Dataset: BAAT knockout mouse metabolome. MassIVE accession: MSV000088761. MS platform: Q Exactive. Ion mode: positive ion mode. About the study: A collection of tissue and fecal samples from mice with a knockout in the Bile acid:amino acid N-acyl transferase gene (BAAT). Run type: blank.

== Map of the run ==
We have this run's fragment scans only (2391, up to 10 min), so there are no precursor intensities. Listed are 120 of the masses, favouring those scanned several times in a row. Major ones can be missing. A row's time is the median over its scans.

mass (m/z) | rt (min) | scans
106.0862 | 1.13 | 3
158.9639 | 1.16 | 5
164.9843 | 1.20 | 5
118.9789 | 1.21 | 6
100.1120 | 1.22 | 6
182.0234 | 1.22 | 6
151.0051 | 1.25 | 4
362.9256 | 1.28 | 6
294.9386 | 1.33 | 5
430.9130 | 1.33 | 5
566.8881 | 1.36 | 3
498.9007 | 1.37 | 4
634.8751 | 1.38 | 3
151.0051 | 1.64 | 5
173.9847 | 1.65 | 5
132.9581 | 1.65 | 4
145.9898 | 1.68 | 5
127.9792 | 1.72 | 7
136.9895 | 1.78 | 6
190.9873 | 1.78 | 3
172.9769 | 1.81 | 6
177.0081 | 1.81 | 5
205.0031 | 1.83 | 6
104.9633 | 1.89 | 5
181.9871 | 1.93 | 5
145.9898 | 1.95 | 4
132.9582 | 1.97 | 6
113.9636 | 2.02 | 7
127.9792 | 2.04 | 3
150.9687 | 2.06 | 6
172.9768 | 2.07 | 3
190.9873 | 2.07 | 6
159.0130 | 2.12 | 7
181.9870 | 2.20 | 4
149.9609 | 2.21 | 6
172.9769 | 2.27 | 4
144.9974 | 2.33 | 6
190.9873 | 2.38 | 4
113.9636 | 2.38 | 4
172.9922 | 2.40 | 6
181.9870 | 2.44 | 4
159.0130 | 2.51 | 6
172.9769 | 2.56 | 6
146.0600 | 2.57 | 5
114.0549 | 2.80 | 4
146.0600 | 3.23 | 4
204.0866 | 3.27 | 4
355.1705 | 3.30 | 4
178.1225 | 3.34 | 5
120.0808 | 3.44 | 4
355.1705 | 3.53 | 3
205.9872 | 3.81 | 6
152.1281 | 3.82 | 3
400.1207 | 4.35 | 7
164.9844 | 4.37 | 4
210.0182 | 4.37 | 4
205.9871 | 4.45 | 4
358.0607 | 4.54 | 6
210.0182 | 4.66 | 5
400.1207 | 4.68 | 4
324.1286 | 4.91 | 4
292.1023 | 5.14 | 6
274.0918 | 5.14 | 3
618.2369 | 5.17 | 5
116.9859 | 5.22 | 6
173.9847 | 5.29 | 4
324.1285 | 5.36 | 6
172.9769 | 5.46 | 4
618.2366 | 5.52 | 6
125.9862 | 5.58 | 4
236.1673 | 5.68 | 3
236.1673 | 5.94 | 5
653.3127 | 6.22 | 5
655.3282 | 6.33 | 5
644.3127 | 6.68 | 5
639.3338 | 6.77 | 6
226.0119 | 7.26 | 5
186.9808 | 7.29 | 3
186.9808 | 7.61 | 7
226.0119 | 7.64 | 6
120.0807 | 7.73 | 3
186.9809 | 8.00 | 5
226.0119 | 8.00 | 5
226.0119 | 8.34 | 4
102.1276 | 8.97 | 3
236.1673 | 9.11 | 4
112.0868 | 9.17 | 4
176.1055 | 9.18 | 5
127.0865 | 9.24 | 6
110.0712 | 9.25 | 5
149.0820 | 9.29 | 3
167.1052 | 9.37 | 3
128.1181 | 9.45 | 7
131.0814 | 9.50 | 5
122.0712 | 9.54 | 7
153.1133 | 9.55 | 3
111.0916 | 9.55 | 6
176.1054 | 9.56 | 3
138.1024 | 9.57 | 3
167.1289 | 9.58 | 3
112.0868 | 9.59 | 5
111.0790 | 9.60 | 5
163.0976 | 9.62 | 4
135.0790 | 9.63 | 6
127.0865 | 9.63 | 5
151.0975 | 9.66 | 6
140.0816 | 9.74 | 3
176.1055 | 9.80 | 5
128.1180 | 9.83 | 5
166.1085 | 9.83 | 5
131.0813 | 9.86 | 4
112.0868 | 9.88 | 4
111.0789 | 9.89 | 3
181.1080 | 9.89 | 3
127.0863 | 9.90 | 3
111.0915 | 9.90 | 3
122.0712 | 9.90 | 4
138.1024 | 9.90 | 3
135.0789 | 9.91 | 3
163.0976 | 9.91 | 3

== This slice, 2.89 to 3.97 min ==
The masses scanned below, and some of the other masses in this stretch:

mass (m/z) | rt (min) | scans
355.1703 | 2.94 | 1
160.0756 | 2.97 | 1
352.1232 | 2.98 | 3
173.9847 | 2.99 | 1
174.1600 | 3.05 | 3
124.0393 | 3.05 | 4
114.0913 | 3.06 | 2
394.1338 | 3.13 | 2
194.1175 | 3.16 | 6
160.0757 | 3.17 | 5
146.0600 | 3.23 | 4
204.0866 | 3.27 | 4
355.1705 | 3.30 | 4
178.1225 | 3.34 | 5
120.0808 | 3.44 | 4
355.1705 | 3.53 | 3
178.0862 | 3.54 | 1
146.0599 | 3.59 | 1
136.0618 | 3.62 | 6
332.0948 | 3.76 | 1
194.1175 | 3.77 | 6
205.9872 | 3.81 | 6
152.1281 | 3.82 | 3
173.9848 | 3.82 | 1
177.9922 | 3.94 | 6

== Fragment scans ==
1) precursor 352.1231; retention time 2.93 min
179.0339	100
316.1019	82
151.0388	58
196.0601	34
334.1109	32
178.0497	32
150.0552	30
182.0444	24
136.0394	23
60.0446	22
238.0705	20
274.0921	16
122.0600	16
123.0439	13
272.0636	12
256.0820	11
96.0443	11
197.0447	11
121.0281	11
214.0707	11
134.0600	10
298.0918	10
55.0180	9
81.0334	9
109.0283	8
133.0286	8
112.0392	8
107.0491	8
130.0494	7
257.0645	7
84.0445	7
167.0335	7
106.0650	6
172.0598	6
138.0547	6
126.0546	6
[M+H]+ of C13H21NO10; a weak lead is N-Acetyl-9-O-acetylneuraminic acid, CC(=O)NC1C(O)CC(O)(C(=O)O)OC1C(O)C(O)COC(C)=O or something close to it. (p = 0.51). Class: Organooxygen compounds.
Ranked candidates for C13H21NO10 [M+H]+:
  21% N-Acetyl-9-O-acetylneuraminic acid, CC(=O)NC1C(O)CC(O)(C(=O)O)OC1C(O)C(O)COC(C)=O
  7% 7-O-Acetyl-N-acetylneuraminic acid, CC(=O)NC1C(O)CC(O)(C(=O)O)OC1C(OC(C)=O)C(O)CO
  4% CC(=O)OCC(O)C(O)C1OC(O)(C(=O)O)CC(O)(C(C)=O)C1N
  4% CC(=O)NC1C(OC(C)=O)CC(O)(C(=O)O)OC1C(O)C(O)CO
  64% not listed
Annotated peaks:
  m/z 316.1019 C13H18NO8+ (2 H2O lost)
  m/z 298.0918 C13H16NO7+ (3 H2O lost)
  m/z 274.0921 C11H16NO7+ (C2H6O3 lost)
  m/z 257.0645 C11H13O7+
  m/z 256.0820 C11H14NO6+
  m/z 238.0705 C11H12NO5+
  m/z 214.0707 C9H12NO5+
  m/z 182.0444 C8H8NO4+
  m/z 179.0339 C9H7O4+
  m/z 178.0497 C9H8NO3+
  m/z 172.0598 C7H10NO4+
  m/z 167.0335 C8H7O4+
  m/z 151.0388 C8H7O3+
  m/z 150.0552 C8H8NO2+
  m/z 138.0547 C7H8NO2+
  m/z 136.0394 C7H6NO2+
  m/z 134.0600 C8H8NO+
  m/z 133.0286 C8H5O2+
  m/z 130.0494 C5H8NO3+
  m/z 126.0546 C6H8NO2+
  m/z 123.0439 C7H7O2+
  m/z 122.0600 C7H8NO+
  m/z 121.0281 C7H5O2+
  m/z 112.0392 C5H6NO2+
  m/z 109.0283 C6H5O2+
  m/z 107.0491 C7H7O+
  m/z 106.0650 C7H8N+
  m/z 96.0443 C5H6NO+
  m/z 84.0445 C4H6NO+
  m/z 81.0334 C5H5O+
  m/z 60.0446 C2H6NO+
  m/z 55.0180 C3H3O+

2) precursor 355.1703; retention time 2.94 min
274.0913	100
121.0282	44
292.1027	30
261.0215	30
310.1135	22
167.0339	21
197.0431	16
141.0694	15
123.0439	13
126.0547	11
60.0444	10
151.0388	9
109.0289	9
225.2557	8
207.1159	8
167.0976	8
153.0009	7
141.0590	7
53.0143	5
Best ion formula, uncertain: C13H27N2O9+. (p = 0.89).
Ranked candidates for C13H23NO9 [M+NH4]+:
  8% COC(=O)C1(OC)CC(O)C(NC(C)=O)C(C(O)C(O)CO)O1
  4% ethyl N-acetylneuraminate, CCOC(=O)C1(O)CC(O)C(NC(C)=O)C(C(O)C(O)CO)O1
  3% CC(C)C(=O)NC1C(O)CC(O)(C(=O)O)OC1C(O)C(O)CO
  85% not listed
Annotated peaks:
  m/z 310.1135 C11H20NO9+ (C2H7N lost)
  m/z 292.1027 C11H18NO8+
  m/z 274.0913 C11H16NO7+
  m/z 167.0339 C8H7O4+
  m/z 151.0388 C8H7O3+
  m/z 141.0694 C11H9+
  m/z 126.0547 C6H8NO2+
  m/z 123.0439 C7H7O2+
  m/z 121.0282 C7H5O2+
  m/z 109.0289 C6H5O2+
  m/z 60.0444 C2H6NO+
  m/z 53.0143 C2HN2+

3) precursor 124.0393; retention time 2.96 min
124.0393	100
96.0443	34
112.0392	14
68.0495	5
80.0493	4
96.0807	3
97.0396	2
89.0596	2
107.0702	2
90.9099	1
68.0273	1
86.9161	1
Likely formula C6H5NO2 ([M+H]+, ion C6H6NO2+). (p = 0.79).
Annotated peaks:
  m/z 124.0393 C6H6NO2+ (precursor)
  m/z 96.0443 C5H6NO+ (CO lost)
  m/z 80.0493 C5H6N+ (CO2 lost)
  m/z 68.0495 C4H6N+ (C2O2 lost)

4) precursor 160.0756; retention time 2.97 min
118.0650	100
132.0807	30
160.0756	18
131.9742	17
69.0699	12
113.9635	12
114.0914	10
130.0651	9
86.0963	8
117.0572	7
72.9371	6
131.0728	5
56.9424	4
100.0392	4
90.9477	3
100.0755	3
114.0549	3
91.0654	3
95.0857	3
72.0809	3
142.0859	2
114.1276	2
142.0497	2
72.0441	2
Tentatively Indole-3-acetaldehyde, O=CCc1c[nH]c2ccccc12 (C10H9NO, [M+H]+). (p = 0.58).
Ranked candidates for C10H9NO [M+H]+:
  58% Indole-3-acetaldehyde, O=CCc1c[nH]c2ccccc12
  42% not listed
Annotated peaks:
  m/z 160.0756 C10H10NO+ (precursor)
  m/z 132.0807 C9H10N+ (CO lost)
  m/z 130.0651 C9H8N+ (CH2O lost)
  m/z 118.0650 C8H8N+ (C2H2O lost)

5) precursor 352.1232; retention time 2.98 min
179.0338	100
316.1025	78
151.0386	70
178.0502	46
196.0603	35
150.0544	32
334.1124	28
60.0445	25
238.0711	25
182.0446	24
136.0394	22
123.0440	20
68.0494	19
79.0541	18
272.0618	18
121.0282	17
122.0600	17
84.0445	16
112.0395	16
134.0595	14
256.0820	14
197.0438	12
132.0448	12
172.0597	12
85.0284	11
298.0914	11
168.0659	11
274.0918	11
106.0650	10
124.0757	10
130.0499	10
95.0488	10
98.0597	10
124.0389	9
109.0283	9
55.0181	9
[M+H]+ of C13H21NO10; a weak lead is N-Acetyl-9-O-acetylneuraminic acid, CC(=O)NC1C(O)CC(O)(C(=O)O)OC1C(O)C(O)COC(C)=O or something close to it. (p = 0.51).
Ranked candidates for C13H21NO10 [M+H]+:
  21% N-Acetyl-9-O-acetylneuraminic acid, CC(=O)NC1C(O)CC(O)(C(=O)O)OC1C(O)C(O)COC(C)=O
  7% 7-O-Acetyl-N-acetylneuraminic acid, CC(=O)NC1C(O)CC(O)(C(=O)O)OC1C(OC(C)=O)C(O)CO
  4% CC(=O)OCC(O)C(O)C1OC(O)(C(=O)O)CC(O)(C(C)=O)C1N
  4% CC(=O)NC1C(OC(C)=O)CC(O)(C(=O)O)OC1C(O)C(O)CO
  64% not listed
Annotated peaks:
  m/z 334.1124 C13H20NO9+ (H2O lost)
  m/z 316.1025 C13H18NO8+ (2 H2O lost)
  m/z 298.0914 C13H16NO7+ (3 H2O lost)
  m/z 274.0918 C11H16NO7+ (C2H6O3 lost)
  m/z 272.0618 C7H14NO10+ (C6H8 lost)
  m/z 256.0820 C11H14NO6+
  m/z 238.0711 C11H12NO5+
  m/z 182.0446 C8H8NO4+
  m/z 179.0338 C9H7O4+
  m/z 178.0502 C9H8NO3+
  m/z 172.0597 C7H10NO4+
  m/z 168.0659 C8H10NO3+
  m/z 151.0386 C8H7O3+
  m/z 150.0544 C8H8NO2+
  m/z 136.0394 C7H6NO2+
  m/z 134.0595 C8H8NO+
  m/z 132.0448 C8H6NO+
  m/z 130.0499 C5H8NO3+
  m/z 124.0757 C7H10NO+
  m/z 124.0389 C6H6NO2+
  m/z 123.0440 C7H7O2+
  m/z 122.0600 C7H8NO+
  m/z 121.0282 C7H5O2+
  m/z 112.0395 C5H6NO2+
  m/z 109.0283 C6H5O2+
  m/z 106.0650 C7H8N+
  m/z 98.0597 C5H8NO+
  m/z 95.0488 C6H7O+
  m/z 85.0284 C4H5O2+
  m/z 84.0445 C4H6NO+
  m/z 79.0541 C6H7+
  m/z 68.0494 C4H6N+
  m/z 60.0445 C2H6NO+
  m/z 55.0181 C3H3O+

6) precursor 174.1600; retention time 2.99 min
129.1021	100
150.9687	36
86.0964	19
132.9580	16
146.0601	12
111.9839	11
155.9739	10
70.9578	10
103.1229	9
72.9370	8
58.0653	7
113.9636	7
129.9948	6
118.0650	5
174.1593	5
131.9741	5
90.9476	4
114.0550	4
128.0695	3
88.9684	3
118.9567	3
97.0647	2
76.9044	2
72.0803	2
Composition C8H20N3O+; not identified further. A better scan would help confirm this. (p = 0.96).
Ranked candidates for C8H19N3O [M+H]+:
  27% 1-[3-(dimethylamino)propyl]-3-ethylurea, CCNC(=O)NCCCN(C)C
  3% 3-[3-(dimethylamino)propyl]-1,1-dimethylurea, CN(C)CCCNC(=O)N(C)C
  70% not listed
Annotated peaks:
  m/z 174.1593 C8H20N3O+ (precursor)
  m/z 129.1021 C6H13N2O+ (C2H7N lost)
  m/z 103.1229 C5H15N2+ (C3H5NO lost)
  m/z 86.0964 C5H12N+ (C3H8N2O lost)
  m/z 58.0653 C3H8N+

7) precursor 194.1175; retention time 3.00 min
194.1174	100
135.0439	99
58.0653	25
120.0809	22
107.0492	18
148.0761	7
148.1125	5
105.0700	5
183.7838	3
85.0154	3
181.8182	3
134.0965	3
Tentatively (4-carboxyphenyl)methyl-trimethylazanium, C[N+](C)(C)Cc1ccc(C(=O)O)cc1 (C11H16NO2, [M]+). (p = 0.55).
Ranked candidates for C11H16NO2 [M]+:
  55% (4-carboxyphenyl)methyl-trimethylazanium, C[N+](C)(C)Cc1ccc(C(=O)O)cc1
  6% (3-carboxyphenyl)methyl-trimethylazanium, C[N+](C)(C)Cc1cccc(C(=O)O)c1
  39% not listed
Annotated peaks:
  m/z 194.1174 C11H16NO2+ (precursor)
  m/z 148.1125 C10H14N+ (CH2O2 lost)
  m/z 148.0761 C9H10NO+ (C2H6O lost)
  m/z 135.0439 C8H7O2+ (C3H9N lost)
  m/z 120.0809 C8H10N+ (C3H6O2 lost)
  m/z 107.0492 C7H7O+ (C4H9NO lost)
  m/z 105.0700 C8H9+ (C3H7NO2 lost)
  m/z 58.0653 C3H8N+

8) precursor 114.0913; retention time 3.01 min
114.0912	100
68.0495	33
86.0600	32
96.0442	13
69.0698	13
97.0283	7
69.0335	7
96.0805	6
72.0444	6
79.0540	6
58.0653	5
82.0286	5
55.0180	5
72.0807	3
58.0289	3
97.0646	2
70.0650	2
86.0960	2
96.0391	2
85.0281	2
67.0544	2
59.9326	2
Likely Caprolactam, OC1=NCCCCC1 (C6H11NO, [M+H]+). (p = 0.78).
Ranked candidates for C6H11NO [M+H]+:
  78% Caprolactam, OC1=NCCCCC1
  3% 3-(2-methylpropyl)aziridin-2-one, CC(C)CC1NC1=O
  19% not listed
Annotated peaks:
  m/z 114.0912 C6H12NO+ (precursor)
  m/z 97.0646 C6H9O+ (NH3 lost)
  m/z 96.0805 C6H10N+ (H2O lost)
  m/z 86.0960 C5H12N+ (CO lost)
  m/z 86.0600 C4H8NO+ (C2H4 lost)
  m/z 79.0540 C6H7+ (H2O + NH3 lost)
  m/z 72.0807 C4H10N+ (C2H2O lost)
  m/z 72.0444 C3H6NO+ (C3H6 lost)
  m/z 70.0650 C4H8N+ (C2H4O lost)
  m/z 69.0698 C5H9+ (CH3NO lost)
  m/z 69.0335 C4H5O+ (C2H7N lost)
  m/z 68.0495 C4H6N+ (C2H6O lost)
  m/z 67.0544 C5H7+ (CH5NO lost)
  m/z 58.0653 C3H8N+ (C3H4O lost)
  m/z 58.0289 C2H4NO+ (C4H8 lost)
  m/z 55.0180 C3H3O+ (C3H9N lost)

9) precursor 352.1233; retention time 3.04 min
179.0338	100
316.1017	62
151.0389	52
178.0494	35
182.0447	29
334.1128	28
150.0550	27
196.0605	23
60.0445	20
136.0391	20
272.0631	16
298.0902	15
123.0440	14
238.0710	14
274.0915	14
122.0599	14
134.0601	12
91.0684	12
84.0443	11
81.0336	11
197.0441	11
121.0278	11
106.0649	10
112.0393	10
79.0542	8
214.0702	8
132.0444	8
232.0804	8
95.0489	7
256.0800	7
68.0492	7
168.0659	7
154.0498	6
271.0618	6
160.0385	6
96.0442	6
[M+H]+ of C13H21NO10; a weak lead is N-Acetyl-9-O-acetylneuraminic acid, CC(=O)NC1C(O)CC(O)(C(=O)O)OC1C(O)C(O)COC(C)=O or something close to it. (p = 0.51).
Ranked candidates for C13H21NO10 [M+H]+:
  21% N-Acetyl-9-O-acetylneuraminic acid, CC(=O)NC1C(O)CC(O)(C(=O)O)OC1C(O)C(O)COC(C)=O
  7% 7-O-Acetyl-N-acetylneuraminic acid, CC(=O)NC1C(O)CC(O)(C(=O)O)OC1C(OC(C)=O)C(O)CO
  4% CC(=O)OCC(O)C(O)C1OC(O)(C(=O)O)CC(O)(C(C)=O)C1N
  4% CC(=O)NC1C(OC(C)=O)CC(O)(C(=O)O)OC1C(O)C(O)CO
  64% not listed
Annotated peaks:
  m/z 334.1128 C13H20NO9+ (H2O lost)
  m/z 316.1017 C13H18NO8+ (2 H2O lost)
  m/z 274.0915 C11H16NO7+ (C2H6O3 lost)
  m/z 238.0710 C11H12NO5+
  m/z 232.0804 C9H14NO6+
  m/z 214.0702 C9H12NO5+
  m/z 182.0447 C8H8NO4+
  m/z 179.0338 C9H7O4+
  m/z 178.0494 C9H8NO3+
  m/z 168.0659 C8H10NO3+
  m/z 160.0385 C9H6NO2+
  m/z 154.0498 C7H8NO3+
  m/z 151.0389 C8H7O3+
  m/z 150.0550 C8H8NO2+
  m/z 136.0391 C7H6NO2+
  m/z 134.0601 C8H8NO+
  m/z 132.0444 C8H6NO+
  m/z 123.0440 C7H7O2+
  m/z 122.0599 C7H8NO+
  m/z 121.0278 C7H5O2+
  m/z 112.0393 C5H6NO2+
  m/z 106.0649 C7H8N+
  m/z 96.0442 C5H6NO+
  m/z 95.0489 C6H7O+
  m/z 84.0443 C4H6NO+
  m/z 81.0336 C5H5O+
  m/z 79.0542 C6H7+
  m/z 68.0492 C4H6N+
  m/z 60.0445 C2H6NO+

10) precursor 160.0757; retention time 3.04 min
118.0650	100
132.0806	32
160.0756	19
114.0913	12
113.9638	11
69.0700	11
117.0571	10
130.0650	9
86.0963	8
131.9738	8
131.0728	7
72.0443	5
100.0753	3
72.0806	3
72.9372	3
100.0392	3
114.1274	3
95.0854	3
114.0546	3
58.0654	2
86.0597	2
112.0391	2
Tentatively Indole-3-acetaldehyde, O=CCc1c[nH]c2ccccc12 (C10H9NO, [M+H]+). (p = 0.58). Class: Indoles and derivatives.
Ranked candidates for C10H9NO [M+H]+:
  58% Indole-3-acetaldehyde, O=CCc1c[nH]c2ccccc12
  42% not listed
Annotated peaks:
  m/z 160.0756 C10H10NO+ (precursor)
  m/z 132.0806 C9H10N+ (CO lost)
  m/z 130.0650 C9H8N+ (CH2O lost)
  m/z 118.0650 C8H8N+ (C2H2O lost)
  m/z 72.0443 C3H6NO+ (C7H4 lost)

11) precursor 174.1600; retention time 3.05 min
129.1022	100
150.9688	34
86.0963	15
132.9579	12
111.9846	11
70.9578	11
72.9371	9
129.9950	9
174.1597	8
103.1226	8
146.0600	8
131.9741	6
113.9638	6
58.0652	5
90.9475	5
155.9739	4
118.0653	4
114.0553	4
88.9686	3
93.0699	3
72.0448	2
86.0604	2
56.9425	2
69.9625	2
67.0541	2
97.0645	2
Composition C8H20N3O+; not identified further. A better scan would help confirm this. (p = 0.96).
Ranked candidates for C8H19N3O [M+H]+:
  27% 1-[3-(dimethylamino)propyl]-3-ethylurea, CCNC(=O)NCCCN(C)C
  3% 3-[3-(dimethylamino)propyl]-1,1-dimethylurea, CN(C)CCCNC(=O)N(C)C
  70% not listed
Annotated peaks:
  m/z 174.1597 C8H20N3O+ (precursor)
  m/z 129.1022 C6H13N2O+ (C2H7N lost)
  m/z 103.1226 C5H15N2+ (C3H5NO lost)
  m/z 86.0963 C5H12N+ (C3H8N2O lost)
  m/z 58.0652 C3H8N+

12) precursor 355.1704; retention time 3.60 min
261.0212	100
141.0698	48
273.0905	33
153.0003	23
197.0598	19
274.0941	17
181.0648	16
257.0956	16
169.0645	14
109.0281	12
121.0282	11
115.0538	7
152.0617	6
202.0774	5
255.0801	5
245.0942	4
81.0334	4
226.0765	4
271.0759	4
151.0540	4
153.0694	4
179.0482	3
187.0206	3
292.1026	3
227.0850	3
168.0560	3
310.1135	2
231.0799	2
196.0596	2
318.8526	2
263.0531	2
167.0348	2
Low-mass fragments fit 141.0698 C11H9+, 115.0538 C9H7+, 109.0281 C6H5O2+.

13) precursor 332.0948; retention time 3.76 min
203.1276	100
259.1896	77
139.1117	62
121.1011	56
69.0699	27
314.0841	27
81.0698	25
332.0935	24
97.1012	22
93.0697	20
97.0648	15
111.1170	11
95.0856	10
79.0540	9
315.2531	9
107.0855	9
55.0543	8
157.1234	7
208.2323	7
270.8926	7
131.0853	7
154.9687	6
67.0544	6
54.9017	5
Tentatively N-acetylneuraminate, CC(=O)NC1C(O)CC(O)(C(=O)O)OC1C(O)C(O)CO (C11H19NO9, [M+Na]+). (p = 0.64). Class: Organooxygen compounds. This ion alone may not settle the call.
Annotated peaks:
  m/z 332.0935 C11H19NNaO9+ (precursor)
  m/z 314.0841 C11H17NNaO8+ (H2O lost)
  m/z 139.1117 C9H15O+
  m/z 131.0853 C10H11+
  m/z 121.1011 C9H13+
  m/z 111.1170 C8H15+
  m/z 107.0855 C8H11+
  m/z 97.1012 C7H13+
  m/z 97.0648 C6H9O+
  m/z 95.0856 C7H11+
  m/z 93.0697 C7H9+
  m/z 81.0698 C6H9+
  m/z 79.0540 C6H7+
  m/z 69.0699 C5H9+
  m/z 67.0544 C5H7+
  m/z 55.0543 C4H7+

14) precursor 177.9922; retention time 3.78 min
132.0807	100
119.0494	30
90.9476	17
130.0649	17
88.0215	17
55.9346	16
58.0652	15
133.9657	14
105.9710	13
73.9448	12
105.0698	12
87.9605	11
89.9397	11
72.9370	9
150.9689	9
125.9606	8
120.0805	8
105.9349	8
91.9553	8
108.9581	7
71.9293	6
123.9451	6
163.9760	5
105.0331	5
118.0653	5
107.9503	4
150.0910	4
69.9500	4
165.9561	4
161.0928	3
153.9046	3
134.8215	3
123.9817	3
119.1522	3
Reads as inorganic or metal-containing ion. A better scan would help confirm this. (p = 0.78)

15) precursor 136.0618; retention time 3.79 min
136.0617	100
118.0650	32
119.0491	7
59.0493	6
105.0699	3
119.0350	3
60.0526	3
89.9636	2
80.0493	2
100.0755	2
Best ion formula, uncertain: C5H6N5+.

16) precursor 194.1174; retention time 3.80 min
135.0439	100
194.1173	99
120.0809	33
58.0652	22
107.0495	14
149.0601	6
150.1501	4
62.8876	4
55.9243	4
Tentatively (4-carboxyphenyl)methyl-trimethylazanium, C[N+](C)(C)Cc1ccc(C(=O)O)cc1 (C11H16NO2, [M]+). (p = 0.55).
Ranked candidates for C11H16NO2 [M]+:
  55% (4-carboxyphenyl)methyl-trimethylazanium, C[N+](C)(C)Cc1ccc(C(=O)O)cc1
  6% (3-carboxyphenyl)methyl-trimethylazanium, C[N+](C)(C)Cc1cccc(C(=O)O)c1
  39% not listed
Annotated peaks:
  m/z 194.1173 C11H16NO2+ (precursor)
  m/z 149.0601 C9H9O2+ (C2H7N lost)
  m/z 135.0439 C8H7O2+ (C3H9N lost)
  m/z 120.0809 C8H10N+ (C3H6O2 lost)
  m/z 107.0495 C7H7O+ (C4H9NO lost)
  m/z 58.0652 C3H8N+

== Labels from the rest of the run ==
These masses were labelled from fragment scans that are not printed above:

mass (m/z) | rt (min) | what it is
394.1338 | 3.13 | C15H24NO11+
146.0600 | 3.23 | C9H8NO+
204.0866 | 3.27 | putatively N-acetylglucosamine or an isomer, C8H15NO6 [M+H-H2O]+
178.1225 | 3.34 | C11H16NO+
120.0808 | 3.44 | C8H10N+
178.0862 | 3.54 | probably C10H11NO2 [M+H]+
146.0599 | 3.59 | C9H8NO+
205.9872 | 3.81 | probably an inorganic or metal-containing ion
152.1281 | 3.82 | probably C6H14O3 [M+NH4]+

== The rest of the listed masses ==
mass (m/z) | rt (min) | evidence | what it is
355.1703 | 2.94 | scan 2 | tentatively C13H27N2O9+
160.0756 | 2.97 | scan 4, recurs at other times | tentatively Indole-3-acetaldehyde, C10H9NO [M+H]+ (perhaps background, or a peak's tail)
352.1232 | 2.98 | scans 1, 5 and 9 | tentatively N-Acetyl-9-O-acetylneuraminic acid or an isomer, C13H21NO10 [M+H]+
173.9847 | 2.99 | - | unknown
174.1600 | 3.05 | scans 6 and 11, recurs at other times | probably C8H20N3O+ (perhaps background, or a peak's tail)
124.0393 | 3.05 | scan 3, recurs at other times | probably C6H5NO2 [M+H]+ (perhaps background, or a peak's tail)
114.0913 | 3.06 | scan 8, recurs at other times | likely Caprolactam, C6H11NO [M+H]+, usually a lab contaminant (perhaps background, or a peak's tail)
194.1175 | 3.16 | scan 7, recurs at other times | tentatively (4-carboxyphenyl)methyl-trimethylazanium, C11H16NO2 [M]+, usually a lab contaminant (perhaps background, or a peak's tail)
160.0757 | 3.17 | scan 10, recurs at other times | tentatively Indole-3-acetaldehyde, C10H9NO [M+H]+ (perhaps background, or a peak's tail)
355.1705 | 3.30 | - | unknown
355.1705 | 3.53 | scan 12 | unknown
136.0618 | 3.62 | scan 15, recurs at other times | tentatively C5H6N5+ (perhaps background, or a peak's tail)
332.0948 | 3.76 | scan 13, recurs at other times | tentatively N-acetylneuraminate, C11H19NO9 [M+Na]+ (perhaps background, or a peak's tail)
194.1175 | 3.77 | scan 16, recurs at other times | tentatively (4-carboxyphenyl)methyl-trimethylazanium, C11H16NO2 [M]+, usually a lab contaminant (perhaps background, or a peak's tail)
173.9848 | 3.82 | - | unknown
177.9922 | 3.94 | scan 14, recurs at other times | probably an inorganic or metal-containing ion (perhaps background, or a peak's tail)